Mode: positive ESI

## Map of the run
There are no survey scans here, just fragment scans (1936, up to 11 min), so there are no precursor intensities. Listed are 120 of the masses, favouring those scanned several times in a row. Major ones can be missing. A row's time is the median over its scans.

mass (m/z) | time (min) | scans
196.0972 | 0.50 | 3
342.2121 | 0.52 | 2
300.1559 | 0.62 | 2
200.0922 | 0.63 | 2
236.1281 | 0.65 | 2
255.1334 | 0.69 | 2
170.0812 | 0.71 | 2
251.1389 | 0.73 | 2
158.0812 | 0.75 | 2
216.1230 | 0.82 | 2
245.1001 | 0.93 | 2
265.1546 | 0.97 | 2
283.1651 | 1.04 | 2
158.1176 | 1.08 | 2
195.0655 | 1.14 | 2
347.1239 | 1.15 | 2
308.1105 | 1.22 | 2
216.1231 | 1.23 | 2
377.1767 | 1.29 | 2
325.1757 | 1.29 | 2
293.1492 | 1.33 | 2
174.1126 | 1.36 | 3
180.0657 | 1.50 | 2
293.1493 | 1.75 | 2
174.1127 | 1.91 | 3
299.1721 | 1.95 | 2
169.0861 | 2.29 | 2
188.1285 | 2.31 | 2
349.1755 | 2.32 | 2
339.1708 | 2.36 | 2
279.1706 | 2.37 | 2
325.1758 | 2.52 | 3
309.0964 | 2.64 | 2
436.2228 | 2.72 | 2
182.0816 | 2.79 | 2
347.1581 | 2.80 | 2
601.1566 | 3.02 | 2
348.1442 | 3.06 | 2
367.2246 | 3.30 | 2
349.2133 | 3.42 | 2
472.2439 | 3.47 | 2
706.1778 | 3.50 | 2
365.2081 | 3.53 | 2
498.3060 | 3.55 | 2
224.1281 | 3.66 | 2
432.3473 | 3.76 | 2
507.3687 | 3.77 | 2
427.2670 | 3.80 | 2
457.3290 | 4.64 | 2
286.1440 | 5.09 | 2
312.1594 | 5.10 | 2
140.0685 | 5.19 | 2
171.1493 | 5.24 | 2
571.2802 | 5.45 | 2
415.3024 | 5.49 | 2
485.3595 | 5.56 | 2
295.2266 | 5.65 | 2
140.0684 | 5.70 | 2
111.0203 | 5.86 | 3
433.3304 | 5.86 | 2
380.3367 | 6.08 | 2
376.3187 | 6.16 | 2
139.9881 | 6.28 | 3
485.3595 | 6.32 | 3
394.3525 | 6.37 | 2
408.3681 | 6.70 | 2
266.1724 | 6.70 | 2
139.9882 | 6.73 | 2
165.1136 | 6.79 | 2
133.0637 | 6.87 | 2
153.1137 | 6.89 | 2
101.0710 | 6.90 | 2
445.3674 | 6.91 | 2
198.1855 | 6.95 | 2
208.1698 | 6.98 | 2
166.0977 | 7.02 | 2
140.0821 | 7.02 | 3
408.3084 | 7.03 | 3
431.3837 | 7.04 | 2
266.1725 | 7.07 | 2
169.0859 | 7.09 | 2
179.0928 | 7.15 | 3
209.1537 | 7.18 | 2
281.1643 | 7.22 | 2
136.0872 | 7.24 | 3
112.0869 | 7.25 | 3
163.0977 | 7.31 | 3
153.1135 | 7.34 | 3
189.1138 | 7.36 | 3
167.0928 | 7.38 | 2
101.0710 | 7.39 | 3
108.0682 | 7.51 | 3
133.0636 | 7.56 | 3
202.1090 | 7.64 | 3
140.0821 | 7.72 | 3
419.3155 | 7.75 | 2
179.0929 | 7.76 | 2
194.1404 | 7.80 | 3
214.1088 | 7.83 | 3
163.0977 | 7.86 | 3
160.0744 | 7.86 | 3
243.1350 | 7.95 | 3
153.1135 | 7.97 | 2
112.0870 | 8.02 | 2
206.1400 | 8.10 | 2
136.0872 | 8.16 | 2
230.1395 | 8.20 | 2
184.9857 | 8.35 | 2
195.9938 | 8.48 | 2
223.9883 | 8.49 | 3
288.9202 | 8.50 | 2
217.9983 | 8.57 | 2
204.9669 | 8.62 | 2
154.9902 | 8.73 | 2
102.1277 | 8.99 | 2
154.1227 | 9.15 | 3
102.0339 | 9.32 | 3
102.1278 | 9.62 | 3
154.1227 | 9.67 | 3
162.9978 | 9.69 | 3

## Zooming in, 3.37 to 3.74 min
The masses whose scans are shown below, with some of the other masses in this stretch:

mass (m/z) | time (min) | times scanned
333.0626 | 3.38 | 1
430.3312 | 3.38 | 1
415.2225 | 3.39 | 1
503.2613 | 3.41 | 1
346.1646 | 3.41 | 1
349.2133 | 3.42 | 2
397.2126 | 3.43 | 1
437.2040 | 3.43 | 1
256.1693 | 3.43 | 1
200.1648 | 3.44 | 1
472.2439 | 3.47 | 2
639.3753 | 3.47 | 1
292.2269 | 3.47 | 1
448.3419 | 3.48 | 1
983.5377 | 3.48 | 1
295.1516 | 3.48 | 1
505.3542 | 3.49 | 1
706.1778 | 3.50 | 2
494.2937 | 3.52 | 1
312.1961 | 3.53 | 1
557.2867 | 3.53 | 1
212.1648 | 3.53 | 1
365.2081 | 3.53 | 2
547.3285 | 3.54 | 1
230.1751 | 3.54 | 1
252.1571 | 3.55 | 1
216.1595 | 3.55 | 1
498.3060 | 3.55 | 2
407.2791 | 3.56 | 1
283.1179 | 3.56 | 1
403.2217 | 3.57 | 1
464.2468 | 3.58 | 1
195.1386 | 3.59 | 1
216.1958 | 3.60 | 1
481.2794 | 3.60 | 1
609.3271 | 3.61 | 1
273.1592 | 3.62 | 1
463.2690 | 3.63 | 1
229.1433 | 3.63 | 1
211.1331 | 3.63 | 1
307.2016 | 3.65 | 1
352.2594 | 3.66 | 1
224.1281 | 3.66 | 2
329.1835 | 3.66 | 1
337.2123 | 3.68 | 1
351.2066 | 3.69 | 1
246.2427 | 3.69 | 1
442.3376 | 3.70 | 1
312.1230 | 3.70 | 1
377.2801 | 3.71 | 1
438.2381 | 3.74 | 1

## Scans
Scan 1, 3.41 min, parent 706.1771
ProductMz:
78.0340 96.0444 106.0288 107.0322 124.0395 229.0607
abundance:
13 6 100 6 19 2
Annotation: Tentative composition C36H28N5O11+. Confidence 0.80.
Assigned peaks:
  78.0340 = C5H4N+
  96.0444 = C5H6NO+
  106.0288 = C6H4NO+
  124.0395 = C6H6NO2+

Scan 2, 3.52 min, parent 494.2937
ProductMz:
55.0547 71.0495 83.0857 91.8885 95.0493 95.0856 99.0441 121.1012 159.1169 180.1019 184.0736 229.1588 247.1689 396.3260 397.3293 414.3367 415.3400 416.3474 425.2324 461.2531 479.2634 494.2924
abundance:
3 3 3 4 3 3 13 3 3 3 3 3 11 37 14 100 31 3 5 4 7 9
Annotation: Likely formula C27H43NO5S ([M+H]+, ion C27H44NO5S+). Confidence 0.77.
Assigned peaks:
  99.0441 = C5H7O2+
  247.1689 = C16H23O2+
  396.3260 = C27H42NO+ (loss of H2O4S)
  414.3367 = C27H44NO2+ (loss of SO3)
  494.2924 = precursor

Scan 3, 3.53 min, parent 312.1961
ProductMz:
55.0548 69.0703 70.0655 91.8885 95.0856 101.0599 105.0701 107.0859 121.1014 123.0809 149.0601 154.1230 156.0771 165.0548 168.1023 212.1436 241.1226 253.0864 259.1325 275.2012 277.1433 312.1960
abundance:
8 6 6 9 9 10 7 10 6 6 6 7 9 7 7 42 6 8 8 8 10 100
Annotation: By mass alone: 168.1023 C9H14NO2+, 154.1230 C9H16NO+, 123.0809 C8H11O+, 121.1014 C9H13+, 107.0859 C8H11+, 105.0701 C8H9+, 101.0599 C5H9O2+, 95.0856 C7H11+, 70.0655 C4H8N+, 69.0703 C5H9+, 55.0548 C4H7+. Ranked ion formulas (unconfirmed): C20H26NO2+, score 0.43.

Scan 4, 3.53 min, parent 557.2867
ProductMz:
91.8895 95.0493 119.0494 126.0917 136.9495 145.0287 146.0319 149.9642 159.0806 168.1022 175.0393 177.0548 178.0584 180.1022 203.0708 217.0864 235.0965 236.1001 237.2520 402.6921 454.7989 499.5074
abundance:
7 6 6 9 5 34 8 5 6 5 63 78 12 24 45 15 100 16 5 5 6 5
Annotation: Likely formula C30H40N2O8 ([M+H]+, ion C30H41N2O8+). Confidence 0.89.
Ranked candidates for C30H40N2O8 [M+H]+:
  COc1cc(C=CC(=O)NCCCCNC(=O)C=Cc2ccc(OCCCO)c(OC)c2)ccc1OCCCO (in silico): 0.17
  not listed: 0.83
Assigned peaks:
  95.0493 = C6H7O+
  119.0494 = C8H7O+
  126.0917 = C7H12NO+
  145.0287 = C9H5O2+
  159.0806 = C11H11O+
  168.1022 = C9H14NO2+
  175.0393 = C10H7O3+
  177.0548 = C10H9O3+
  180.1022 = C10H14NO2+
  203.0708 = C12H11O3+
  217.0864 = C13H13O3+
  235.0965 = C13H15O4+

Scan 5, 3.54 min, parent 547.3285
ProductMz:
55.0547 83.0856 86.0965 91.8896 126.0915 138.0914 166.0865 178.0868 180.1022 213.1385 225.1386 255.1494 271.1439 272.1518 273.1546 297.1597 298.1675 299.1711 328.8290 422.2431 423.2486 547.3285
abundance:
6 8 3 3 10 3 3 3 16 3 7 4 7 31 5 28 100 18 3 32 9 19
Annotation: Tentative composition C32H43N4O4+. A better scan would help confirm this. Confidence 0.72.
Assigned peaks:
  55.0547 = C4H7+
  83.0856 = C6H11+
  126.0915 = C7H12NO+
  180.1022 = C10H14NO2+
  225.1386 = C15H17N2+
  255.1494 = C16H19N2O+
  271.1439 = C16H19N2O2+
  272.1518 = C16H20N2O2+•
  297.1597 = C18H21N2O2+
  298.1675 = C18H22N2O2+•
  422.2431 = C25H32N3O3+
  547.3285 = precursor

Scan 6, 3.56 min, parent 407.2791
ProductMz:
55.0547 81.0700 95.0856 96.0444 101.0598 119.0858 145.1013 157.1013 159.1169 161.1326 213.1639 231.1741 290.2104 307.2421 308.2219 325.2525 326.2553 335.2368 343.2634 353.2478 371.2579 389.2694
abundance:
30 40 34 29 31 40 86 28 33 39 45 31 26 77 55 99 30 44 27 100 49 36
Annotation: Composition C24H39O5+; not identified further. Confidence 1.00.
Assigned peaks:
  55.0547 = C4H7+
  81.0700 = C6H9+
  95.0856 = C7H11+
  101.0598 = C5H9O2+
  119.0858 = C9H11+
  145.1013 = C11H13+
  157.1013 = C12H13+
  159.1169 = C12H15+
  161.1326 = C12H17+
  213.1639 = C16H21+
  231.1741 = C16H23O+
  307.2421 = C23H31+
  325.2525 = C23H33O+
  335.2368 = C24H31O+
  343.2634 = C23H35O2+ (loss of CH2O2 + H2O)
  353.2478 = C24H33O2+ (loss of 3 H2O)
  371.2579 = C24H35O3+ (loss of 2 H2O)
  389.2694 = C24H37O4+ (loss of H2O)

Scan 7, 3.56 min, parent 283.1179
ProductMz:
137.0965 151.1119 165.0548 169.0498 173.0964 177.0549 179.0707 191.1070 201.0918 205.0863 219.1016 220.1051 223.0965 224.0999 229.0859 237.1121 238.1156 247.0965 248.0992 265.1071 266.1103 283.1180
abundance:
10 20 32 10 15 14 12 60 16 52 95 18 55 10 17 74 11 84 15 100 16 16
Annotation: Likely formula C14H18O6 ([M+H]+, ion C14H19O6+). Confidence 0.95.
Assigned peaks:
  137.0965 = C9H13O+
  151.1119 = C10H15O+
  165.0548 = C9H9O3+
  169.0498 = C8H9O4+
  173.0964 = C12H13O+
  177.0549 = C10H9O3+
  179.0707 = C10H11O3+
  191.1070 = C12H15O2+ (loss of C2H4O4)
  201.0918 = C13H13O2+
  205.0863 = C12H13O3+ (loss of C2H6O3)
  219.1016 = C13H15O3+ (loss of CH2O2 + H2O)
  223.0965 = C12H15O4+ (loss of C2H4O2)
  229.0859 = C14H13O3+ (loss of 3 H2O)
  237.1121 = C13H17O4+ (loss of CH2O2)
  247.0965 = C14H15O4+ (loss of 2 H2O)
  265.1071 = C14H17O5+ (loss of H2O)
  283.1180 = precursor

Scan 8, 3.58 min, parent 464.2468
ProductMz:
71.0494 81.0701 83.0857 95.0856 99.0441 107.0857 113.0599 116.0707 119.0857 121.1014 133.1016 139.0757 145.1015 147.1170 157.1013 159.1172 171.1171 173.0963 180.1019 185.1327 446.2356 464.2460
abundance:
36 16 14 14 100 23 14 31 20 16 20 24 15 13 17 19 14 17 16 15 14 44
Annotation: Tentative composition C25H38NO5S+. Confidence 0.57.
Ranked candidates for C25H37NO5S [M+H]+:
  MCTR3, CCC=CCC=CCC(O)C(C=CC=CC=CCC=CCCC(=O)O)SCC(N)C(=O)O: 0.14
  not listed: 0.86
Assigned peaks:
  71.0494 = C4H7O+
  81.0701 = C6H9+
  83.0857 = C6H11+
  95.0856 = C7H11+
  99.0441 = C5H7O2+
  107.0857 = C8H11+
  113.0599 = C6H9O2+
  116.0707 = C5H10NO2+
  119.0857 = C9H11+
  121.1014 = C9H13+
  133.1016 = C10H13+
  139.0757 = C8H11O2+
  145.1015 = C11H13+
  147.1170 = C11H15+
  157.1013 = C12H13+
  159.1172 = C12H15+
  171.1171 = C13H15+
  173.0963 = C12H13O+
  180.1019 = C10H14NO2+
  185.1327 = C14H17+
  446.2356 = C25H36NO4S+ (loss of H2O)
  464.2460 = precursor

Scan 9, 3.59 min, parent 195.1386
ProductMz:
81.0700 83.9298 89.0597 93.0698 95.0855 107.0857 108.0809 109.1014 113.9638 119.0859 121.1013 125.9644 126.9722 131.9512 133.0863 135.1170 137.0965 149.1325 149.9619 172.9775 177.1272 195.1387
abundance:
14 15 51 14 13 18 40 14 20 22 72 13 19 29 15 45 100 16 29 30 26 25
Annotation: Composition C12H19O2+; not identified further. Confidence 1.00.
Assigned peaks:
  81.0700 = C6H9+
  93.0698 = C7H9+
  95.0855 = C7H11+
  107.0857 = C8H11+ (loss of C4H8O2)
  109.1014 = C8H13+ (loss of C4H6O2)
  119.0859 = C9H11+ (loss of C3H8O2)
  121.1013 = C9H13+ (loss of C3H6O2)
  135.1170 = C10H15+ (loss of C2H4O2)
  137.0965 = C9H13O+ (loss of C3H6O)
  149.1325 = C11H17+ (loss of CH2O2)
  177.1272 = C12H17O+ (loss of H2O)
  195.1387 = precursor

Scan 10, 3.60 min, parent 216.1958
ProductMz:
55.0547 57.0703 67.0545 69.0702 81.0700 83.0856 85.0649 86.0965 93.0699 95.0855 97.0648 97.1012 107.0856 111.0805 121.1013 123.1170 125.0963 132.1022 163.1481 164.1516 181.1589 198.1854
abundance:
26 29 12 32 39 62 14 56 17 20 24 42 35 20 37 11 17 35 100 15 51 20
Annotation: Composition C12H26NO2+; not identified further. Confidence 1.00.
Assigned peaks:
  55.0547 = C4H7+
  57.0703 = C4H9+
  67.0545 = C5H7+
  69.0702 = C5H9+
  81.0700 = C6H9+
  83.0856 = C6H11+
  85.0649 = C5H9O+
  93.0699 = C7H9+
  95.0855 = C7H11+
  97.0648 = C6H9O+
  97.1012 = C7H13+
  107.0856 = C8H11+
  111.0805 = C7H11O+
  121.1013 = C9H13+
  123.1170 = C9H15+
  163.1481 = C12H19+ (loss of 2 H2O + NH3)
  181.1589 = C12H21O+ (loss of H2O + NH3)
  198.1854 = C12H24NO+ (loss of H2O)

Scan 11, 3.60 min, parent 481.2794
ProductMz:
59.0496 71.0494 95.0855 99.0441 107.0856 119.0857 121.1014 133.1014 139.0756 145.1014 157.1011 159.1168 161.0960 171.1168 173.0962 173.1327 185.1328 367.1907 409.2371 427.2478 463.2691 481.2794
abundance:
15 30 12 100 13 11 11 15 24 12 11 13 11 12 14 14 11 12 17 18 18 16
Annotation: Tentative composition C26H41O8+. Confidence 0.84.
Assigned peaks:
  59.0496 = C3H7O+
  71.0494 = C4H7O+
  95.0855 = C7H11+
  99.0441 = C5H7O2+
  107.0856 = C8H11+
  119.0857 = C9H11+
  121.1014 = C9H13+
  133.1014 = C10H13+
  139.0756 = C8H11O2+
  145.1014 = C11H13+
  157.1011 = C12H13+
  159.1168 = C12H15+
  161.0960 = C11H13O+
  171.1168 = C13H15+
  173.0962 = C12H13O+
  173.1327 = C13H17+
  185.1328 = C14H17+
  367.1907 = C23H27O4+
  409.2371 = C26H33O4+
  427.2478 = C26H35O5+ (loss of 3 H2O)
  463.2691 = C26H39O7+ (loss of H2O)
  481.2794 = precursor

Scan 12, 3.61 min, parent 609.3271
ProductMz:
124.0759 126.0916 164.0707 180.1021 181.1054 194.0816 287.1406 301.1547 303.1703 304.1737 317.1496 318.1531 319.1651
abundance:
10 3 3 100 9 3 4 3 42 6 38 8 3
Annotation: Tentative composition C33H45N4O7+. Confidence 0.87.
Assigned peaks:
  124.0759 = C7H10NO+
  180.1021 = C10H14NO2+
  303.1703 = C17H23N2O3+
  317.1496 = C17H21N2O4+

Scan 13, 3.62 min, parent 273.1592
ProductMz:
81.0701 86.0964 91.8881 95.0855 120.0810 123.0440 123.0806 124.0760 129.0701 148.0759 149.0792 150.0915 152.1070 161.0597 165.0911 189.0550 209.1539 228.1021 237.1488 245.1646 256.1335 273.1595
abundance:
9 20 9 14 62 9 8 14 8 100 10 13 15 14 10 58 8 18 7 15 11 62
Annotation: Tentative composition C16H21N2O2+. A better scan would help confirm this. Confidence 0.71.
Assigned peaks:
  81.0701 = C6H9+
  86.0964 = C5H12N+
  95.0855 = C7H11+
  120.0810 = C8H10N+
  123.0440 = C7H7O2+
  123.0806 = C8H11O+
  124.0760 = C7H10NO+
  129.0701 = C10H9+
  148.0759 = C9H10NO+
  150.0915 = C9H12NO+
  152.1070 = C9H14NO+
  161.0597 = C10H9O2+
  165.0911 = C10H13O2+
  228.1021 = C14H14NO2+ (loss of C2H7N)
  245.1646 = C15H21N2O+ (loss of CO)
  256.1335 = C16H18NO2+ (loss of NH3)
  273.1595 = precursor

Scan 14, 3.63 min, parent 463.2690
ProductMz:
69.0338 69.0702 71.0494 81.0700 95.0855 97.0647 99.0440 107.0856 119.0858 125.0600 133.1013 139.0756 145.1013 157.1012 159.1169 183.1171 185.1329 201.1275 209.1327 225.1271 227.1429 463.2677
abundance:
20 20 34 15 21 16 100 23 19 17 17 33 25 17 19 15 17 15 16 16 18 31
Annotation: Composition C26H39O7+; not identified further. Confidence 1.00.
Assigned peaks:
  69.0338 = C4H5O+
  69.0702 = C5H9+
  71.0494 = C4H7O+
  81.0700 = C6H9+
  95.0855 = C7H11+
  97.0647 = C6H9O+
  99.0440 = C5H7O2+
  107.0856 = C8H11+
  119.0858 = C9H11+
  125.0600 = C7H9O2+
  133.1013 = C10H13+
  139.0756 = C8H11O2+
  145.1013 = C11H13+
  157.1012 = C12H13+
  159.1169 = C12H15+
  183.1171 = C14H15+
  185.1329 = C14H17+
  201.1275 = C14H17O+
  209.1327 = C16H17+
  225.1271 = C16H17O+
  227.1429 = C16H19O+
  463.2677 = precursor

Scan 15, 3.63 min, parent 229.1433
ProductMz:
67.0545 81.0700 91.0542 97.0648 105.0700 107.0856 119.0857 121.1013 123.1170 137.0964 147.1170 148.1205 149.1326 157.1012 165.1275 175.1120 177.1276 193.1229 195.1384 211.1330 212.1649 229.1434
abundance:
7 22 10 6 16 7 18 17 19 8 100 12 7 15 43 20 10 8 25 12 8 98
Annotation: Level 3: C12H20O4 | [M+H]+ | FA 12:2;O2 or isomer.
Assigned peaks:
  67.0545 = C5H7+
  81.0700 = C6H9+
  91.0542 = C7H7+
  97.0648 = C6H9O+
  105.0700 = C8H9+
  107.0856 = C8H11+
  119.0857 = C9H11+
  121.1013 = C9H13+
  123.1170 = C9H15+
  147.1170 = C11H15+
  157.1012 = C12H13+
  165.1275 = C11H17O+ (loss of CH2O2 + H2O)
  175.1120 = C12H15O+ (loss of 3 H2O)
  193.1229 = C12H17O2+ (loss of 2 H2O)
  229.1434 = precursor

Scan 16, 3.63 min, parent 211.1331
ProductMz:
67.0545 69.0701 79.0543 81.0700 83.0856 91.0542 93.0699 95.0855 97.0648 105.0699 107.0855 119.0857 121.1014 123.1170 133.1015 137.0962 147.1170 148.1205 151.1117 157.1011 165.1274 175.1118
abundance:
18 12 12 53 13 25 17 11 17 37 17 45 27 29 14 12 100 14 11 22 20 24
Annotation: Comes out with scan 15, and the two masses fit one molecule, C12H20O4, as [M+H]+ there and [M+H-H2O]+ here. A weak lead: FA 12:2;O2, C12H20O4, [M+H-H2O]+. Confidence 0.50.
Assigned peaks:
  67.0545 = C5H7+
  69.0701 = C5H9+
  79.0543 = C6H7+
  81.0700 = C6H9+
  83.0856 = C6H11+
  91.0542 = C7H7+
  93.0699 = C7H9+
  95.0855 = C7H11+
  97.0648 = C6H9O+
  105.0699 = C8H9+
  107.0855 = C8H11+
  119.0857 = C9H11+ (loss of C3H8O3)
  121.1014 = C9H13+ (loss of C3H6O3)
  123.1170 = C9H15+ (loss of C3H4O3)
  133.1015 = C10H13+ (loss of C2H6O3)
  137.0962 = C9H13O+ (loss of C3H6O2)
  147.1170 = C11H15+ (loss of CH2O2 + H2O)
  151.1117 = C10H15O+ (loss of C2H4O2)
  157.1011 = C12H13+ (loss of 3 H2O)
  165.1274 = C11H17O+ (loss of CH2O2)
  175.1118 = C12H15O+ (loss of 2 H2O)

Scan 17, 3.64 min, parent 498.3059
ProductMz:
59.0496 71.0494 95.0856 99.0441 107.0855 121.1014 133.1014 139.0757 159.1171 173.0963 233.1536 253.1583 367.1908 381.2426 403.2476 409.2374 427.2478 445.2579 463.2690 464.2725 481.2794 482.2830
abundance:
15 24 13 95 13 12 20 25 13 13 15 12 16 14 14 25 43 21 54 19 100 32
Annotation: Likely formula C26H40O8 ([M+NH4]+, ion C26H44NO8+). Confidence 0.86.
Assigned peaks:
  59.0496 = C3H7O+
  71.0494 = C4H7O+
  95.0856 = C7H11+
  99.0441 = C5H7O2+
  107.0855 = C8H11+
  121.1014 = C9H13+
  133.1014 = C10H13+
  139.0757 = C8H11O2+
  159.1171 = C12H15+
  173.0963 = C12H13O+
  233.1536 = C15H21O2+
  253.1583 = C18H21O+
  367.1908 = C23H27O4+
  381.2426 = C25H33O3+
  403.2476 = C24H35O5+
  409.2374 = C26H33O4+
  427.2478 = C26H35O5+
  445.2579 = C26H37O6+ (loss of 2 H2O + NH3)
  463.2690 = C26H39O7+ (loss of H2O + NH3)
  481.2794 = C26H41O8+ (loss of NH3)

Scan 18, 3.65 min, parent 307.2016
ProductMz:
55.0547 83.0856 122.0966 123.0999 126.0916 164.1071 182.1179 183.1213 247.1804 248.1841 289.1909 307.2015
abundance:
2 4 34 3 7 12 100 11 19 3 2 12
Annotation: Tentative composition C17H27N2O3+. Confidence 0.51.
Assigned peaks:
  83.0856 = C6H11+
  122.0966 = C8H12N+
  126.0916 = C7H12NO+
  164.1071 = C10H14NO+
  182.1179 = C10H16NO2+
  247.1804 = C15H23N2O+ (loss of C2H4O2)
  307.2015 = precursor

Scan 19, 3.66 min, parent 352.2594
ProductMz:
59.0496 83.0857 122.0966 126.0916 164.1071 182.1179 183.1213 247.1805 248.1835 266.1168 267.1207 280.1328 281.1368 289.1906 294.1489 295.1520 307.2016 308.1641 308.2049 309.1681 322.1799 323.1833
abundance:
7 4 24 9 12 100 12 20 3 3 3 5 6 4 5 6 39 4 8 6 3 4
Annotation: Tentative composition C19H34N3O3+. Confidence 0.82.
Assigned peaks:
  59.0496 = C3H7O+
  122.0966 = C8H12N+
  126.0916 = C7H12NO+
  164.1071 = C10H14NO+
  182.1179 = C10H16NO2+
  247.1805 = C15H23N2O+
  289.1906 = C17H25N2O2+
  307.2016 = C17H27N2O3+ (loss of C2H7N)

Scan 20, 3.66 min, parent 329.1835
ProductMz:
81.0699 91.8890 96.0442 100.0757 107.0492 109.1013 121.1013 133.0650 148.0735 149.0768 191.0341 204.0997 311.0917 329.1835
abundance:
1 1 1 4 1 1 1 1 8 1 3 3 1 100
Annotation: Tentative composition C17H26N2NaO3+. Confidence 0.81.
Assigned peaks:
  81.0699 = C6H9+
  96.0442 = C5H6NO+
  100.0757 = C5H10NO+
  107.0492 = C7H7O+
  109.1013 = C8H13+
  121.1013 = C9H13+
  133.0650 = C9H9O+
  148.0735 = C7H11NNaO+
  204.0997 = C10H15NNaO2+
  329.1835 = precursor

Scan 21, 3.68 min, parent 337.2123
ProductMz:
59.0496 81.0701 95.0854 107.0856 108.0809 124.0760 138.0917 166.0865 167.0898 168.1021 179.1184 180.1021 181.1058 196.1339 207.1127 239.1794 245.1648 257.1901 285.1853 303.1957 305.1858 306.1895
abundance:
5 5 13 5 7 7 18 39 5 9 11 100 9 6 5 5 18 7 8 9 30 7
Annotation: Losses from the precursor: CH4O to 305.1858. By mass alone: 138.0917 C8H12NO+, 124.0760 C7H10NO+, 108.0809 C7H10N+, 107.0856 C8H11+, 95.0854 C7H11+, 81.0701 C6H9+. Ranked ion formulas (unconfirmed): C18H29N2O4+, score 0.47.

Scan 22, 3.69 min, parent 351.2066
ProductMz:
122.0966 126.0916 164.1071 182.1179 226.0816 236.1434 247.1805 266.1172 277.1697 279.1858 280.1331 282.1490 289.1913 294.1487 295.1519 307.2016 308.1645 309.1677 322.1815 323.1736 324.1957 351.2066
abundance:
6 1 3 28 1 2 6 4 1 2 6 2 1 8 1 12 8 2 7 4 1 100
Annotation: Likely vinpocetine, CCOC(=O)C1=CC2(CC)CCCN3CCc4c(n1c1ccccc41)C32 (C22H26N2O2, [M+H]+). Confidence 0.76. Class: Eburnan-type alkaloids.
Ranked candidates for C22H26N2O2 [M+H]+:
  vinpocetine, CCOC(=O)C1=CC2(CC)CCCN3CCc4c(n1c1ccccc41)C32: 0.76
  CCOC(=O)C1=CC2C(CC)CCN3CCc4c(n1c1ccccc41)C23: 0.11
  not listed: 0.13
Assigned peaks:
  122.0966 = C8H12N+
  126.0916 = C7H12NO+
  164.1071 = C10H14NO+
  182.1179 = C10H16NO2+
  236.1434 = C17H18N+
  247.1805 = C15H23N2O+
  266.1172 = C17H16NO2+ (loss of C5H11N)
  277.1697 = C19H21N2+ from *C1=CC2(CC)CCCN3CCc4c(n1c1ccccc41)C32
  279.1858 = C19H23N2+ from *C1=CC2(CC)CCCN3CCc4c(n1c1ccccc41)C32
  280.1331 = C18H18NO2+ (loss of C4H9N)
  282.1490 = C18H20NO2+ (loss of C4H7N)
  294.1487 = C19H20NO2+ (loss of C3H7N)
  308.1645 = C20H22NO2+ (loss of C2H5N)
  322.1815 = C21H24NO2+ (loss of CH3N)
  324.1957 = C21H26NO2+ (loss of HCN)
  351.2066 = precursor

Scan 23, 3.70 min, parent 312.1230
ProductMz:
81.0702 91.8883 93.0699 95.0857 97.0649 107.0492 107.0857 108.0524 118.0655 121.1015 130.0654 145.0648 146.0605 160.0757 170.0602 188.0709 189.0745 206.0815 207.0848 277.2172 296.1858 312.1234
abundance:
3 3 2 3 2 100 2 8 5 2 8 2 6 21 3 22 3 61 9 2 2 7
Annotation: Likely formula C18H17NO4 ([M+H]+, ion C18H18NO4+). Confidence 0.92.
Assigned peaks:
  107.0492 = C7H7O+
  118.0655 = C8H8N+
  130.0654 = C9H8N+
  146.0605 = C9H8NO+
  160.0757 = C10H10NO+
  188.0709 = C11H10NO2+
  206.0815 = C11H12NO3+
  312.1234 = precursor

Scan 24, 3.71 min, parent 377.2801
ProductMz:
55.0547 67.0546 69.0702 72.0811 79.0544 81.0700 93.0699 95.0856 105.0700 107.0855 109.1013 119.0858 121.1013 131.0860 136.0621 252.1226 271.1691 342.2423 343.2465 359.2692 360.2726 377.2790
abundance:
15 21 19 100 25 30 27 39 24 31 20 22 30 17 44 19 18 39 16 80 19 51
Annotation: Tentative composition C22H37N2O3+. Confidence 0.79.
Assigned peaks:
  55.0547 = C4H7+
  67.0546 = C5H7+
  69.0702 = C5H9+
  72.0811 = C4H10N+
  79.0544 = C6H7+
  81.0700 = C6H9+
  93.0699 = C7H9+
  95.0856 = C7H11+
  105.0700 = C8H9+
  107.0855 = C8H11+
  109.1013 = C8H13+
  119.0858 = C9H11+
  121.1013 = C9H13+
  131.0860 = C10H11+
  342.2423 = C22H32NO2+ (loss of H2O + NH3)
  359.2692 = C22H35N2O2+ (loss of H2O)
  377.2790 = precursor

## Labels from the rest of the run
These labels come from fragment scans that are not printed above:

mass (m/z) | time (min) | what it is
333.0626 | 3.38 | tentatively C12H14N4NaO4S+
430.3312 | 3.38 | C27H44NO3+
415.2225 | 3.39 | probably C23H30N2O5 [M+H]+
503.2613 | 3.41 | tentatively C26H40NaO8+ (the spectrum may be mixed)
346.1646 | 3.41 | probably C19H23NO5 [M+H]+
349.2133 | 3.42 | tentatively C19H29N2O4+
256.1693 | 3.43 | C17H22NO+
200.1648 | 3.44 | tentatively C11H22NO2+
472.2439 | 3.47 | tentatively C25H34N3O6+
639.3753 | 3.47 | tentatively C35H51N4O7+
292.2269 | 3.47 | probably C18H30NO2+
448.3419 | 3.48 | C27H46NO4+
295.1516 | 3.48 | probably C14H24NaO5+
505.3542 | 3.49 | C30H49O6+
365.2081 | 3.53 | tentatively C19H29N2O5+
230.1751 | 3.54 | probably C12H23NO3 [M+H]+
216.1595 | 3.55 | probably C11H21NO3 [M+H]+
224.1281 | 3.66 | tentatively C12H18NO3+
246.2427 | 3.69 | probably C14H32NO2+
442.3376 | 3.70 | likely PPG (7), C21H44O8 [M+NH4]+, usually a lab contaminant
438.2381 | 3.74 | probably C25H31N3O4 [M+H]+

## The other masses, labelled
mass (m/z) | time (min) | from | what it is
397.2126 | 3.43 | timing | probably [M+H-H2O]+ of the molecule that gives 415.2225 (C23H30N2O5)
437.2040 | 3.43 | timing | probably [M+Na]+ of the molecule that gives 415.2225 (C23H30N2O5)
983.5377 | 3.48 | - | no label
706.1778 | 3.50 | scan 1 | tentatively C36H28N5O11+
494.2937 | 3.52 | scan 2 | probably C27H43NO5S [M+H]+
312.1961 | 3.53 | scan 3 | no label
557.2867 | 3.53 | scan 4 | probably C30H40N2O8 [M+H]+
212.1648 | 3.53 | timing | probably [M+H-H2O]+ of the molecule that gives 230.1751 (C12H23NO3)
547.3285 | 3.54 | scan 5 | tentatively C32H43N4O4+
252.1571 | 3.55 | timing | probably [M+Na]+ of the molecule that gives 230.1751 (C12H23NO3)
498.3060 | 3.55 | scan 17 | probably C26H40O8 [M+NH4]+
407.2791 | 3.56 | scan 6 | C24H39O5+
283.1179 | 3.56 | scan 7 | probably C14H18O6 [M+H]+
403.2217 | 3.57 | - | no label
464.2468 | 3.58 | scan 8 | tentatively C25H38NO5S+
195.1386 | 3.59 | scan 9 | C12H19O2+
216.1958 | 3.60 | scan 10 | C12H26NO2+
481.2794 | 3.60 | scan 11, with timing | probably [M+H]+ of the molecule that gives 498.3060 (C26H40O8)
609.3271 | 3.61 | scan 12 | tentatively C33H45N4O7+
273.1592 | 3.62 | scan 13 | tentatively C16H21N2O2+
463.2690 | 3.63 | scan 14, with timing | probably [M+H-H2O]+ of the molecule that gives 498.3060 (C26H40O8)
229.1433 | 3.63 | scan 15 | tentatively FA 12:2;O2 or an isomer, C12H20O4 [M+H]+
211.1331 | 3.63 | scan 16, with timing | probably [M+H-H2O]+ of the molecule that gives 229.1433 (tentatively FA 12:2;O2 or an isomer)
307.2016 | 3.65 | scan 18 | tentatively C17H27N2O3+
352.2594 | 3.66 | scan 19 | tentatively C19H34N3O3+
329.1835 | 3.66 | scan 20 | tentatively C17H26N2NaO3+
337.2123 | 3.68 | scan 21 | no label
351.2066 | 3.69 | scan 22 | likely vinpocetine, C22H26N2O2 [M+H]+
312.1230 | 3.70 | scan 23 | probably C18H17NO4 [M+H]+
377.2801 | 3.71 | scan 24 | tentatively C22H37N2O3+

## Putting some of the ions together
- At 3.39 min, 3 masses probably come from one molecule, C23H30N2O5: 415.2225 [M+H]+, 437.2040 [M+Na]+ and 397.2126 [M+H-H2O]+.
- At 3.54 min, 3 masses probably come from one molecule, C12H23NO3: 230.1751 [M+H]+, 252.1571 [M+Na]+ and 212.1648 [M+H-H2O]+.
- At 3.55 min, 3 masses probably come from one molecule, C26H40O8: 498.3060 [M+NH4]+, 481.2794 [M+H]+ and 463.2690 [M+H-H2O]+.
- At 3.63 min, 2 masses probably come from one molecule, tentatively FA 12:2;O2 or an isomer (C12H20O4): 229.1433 [M+H]+ and 211.1331 [M+H-H2O]+.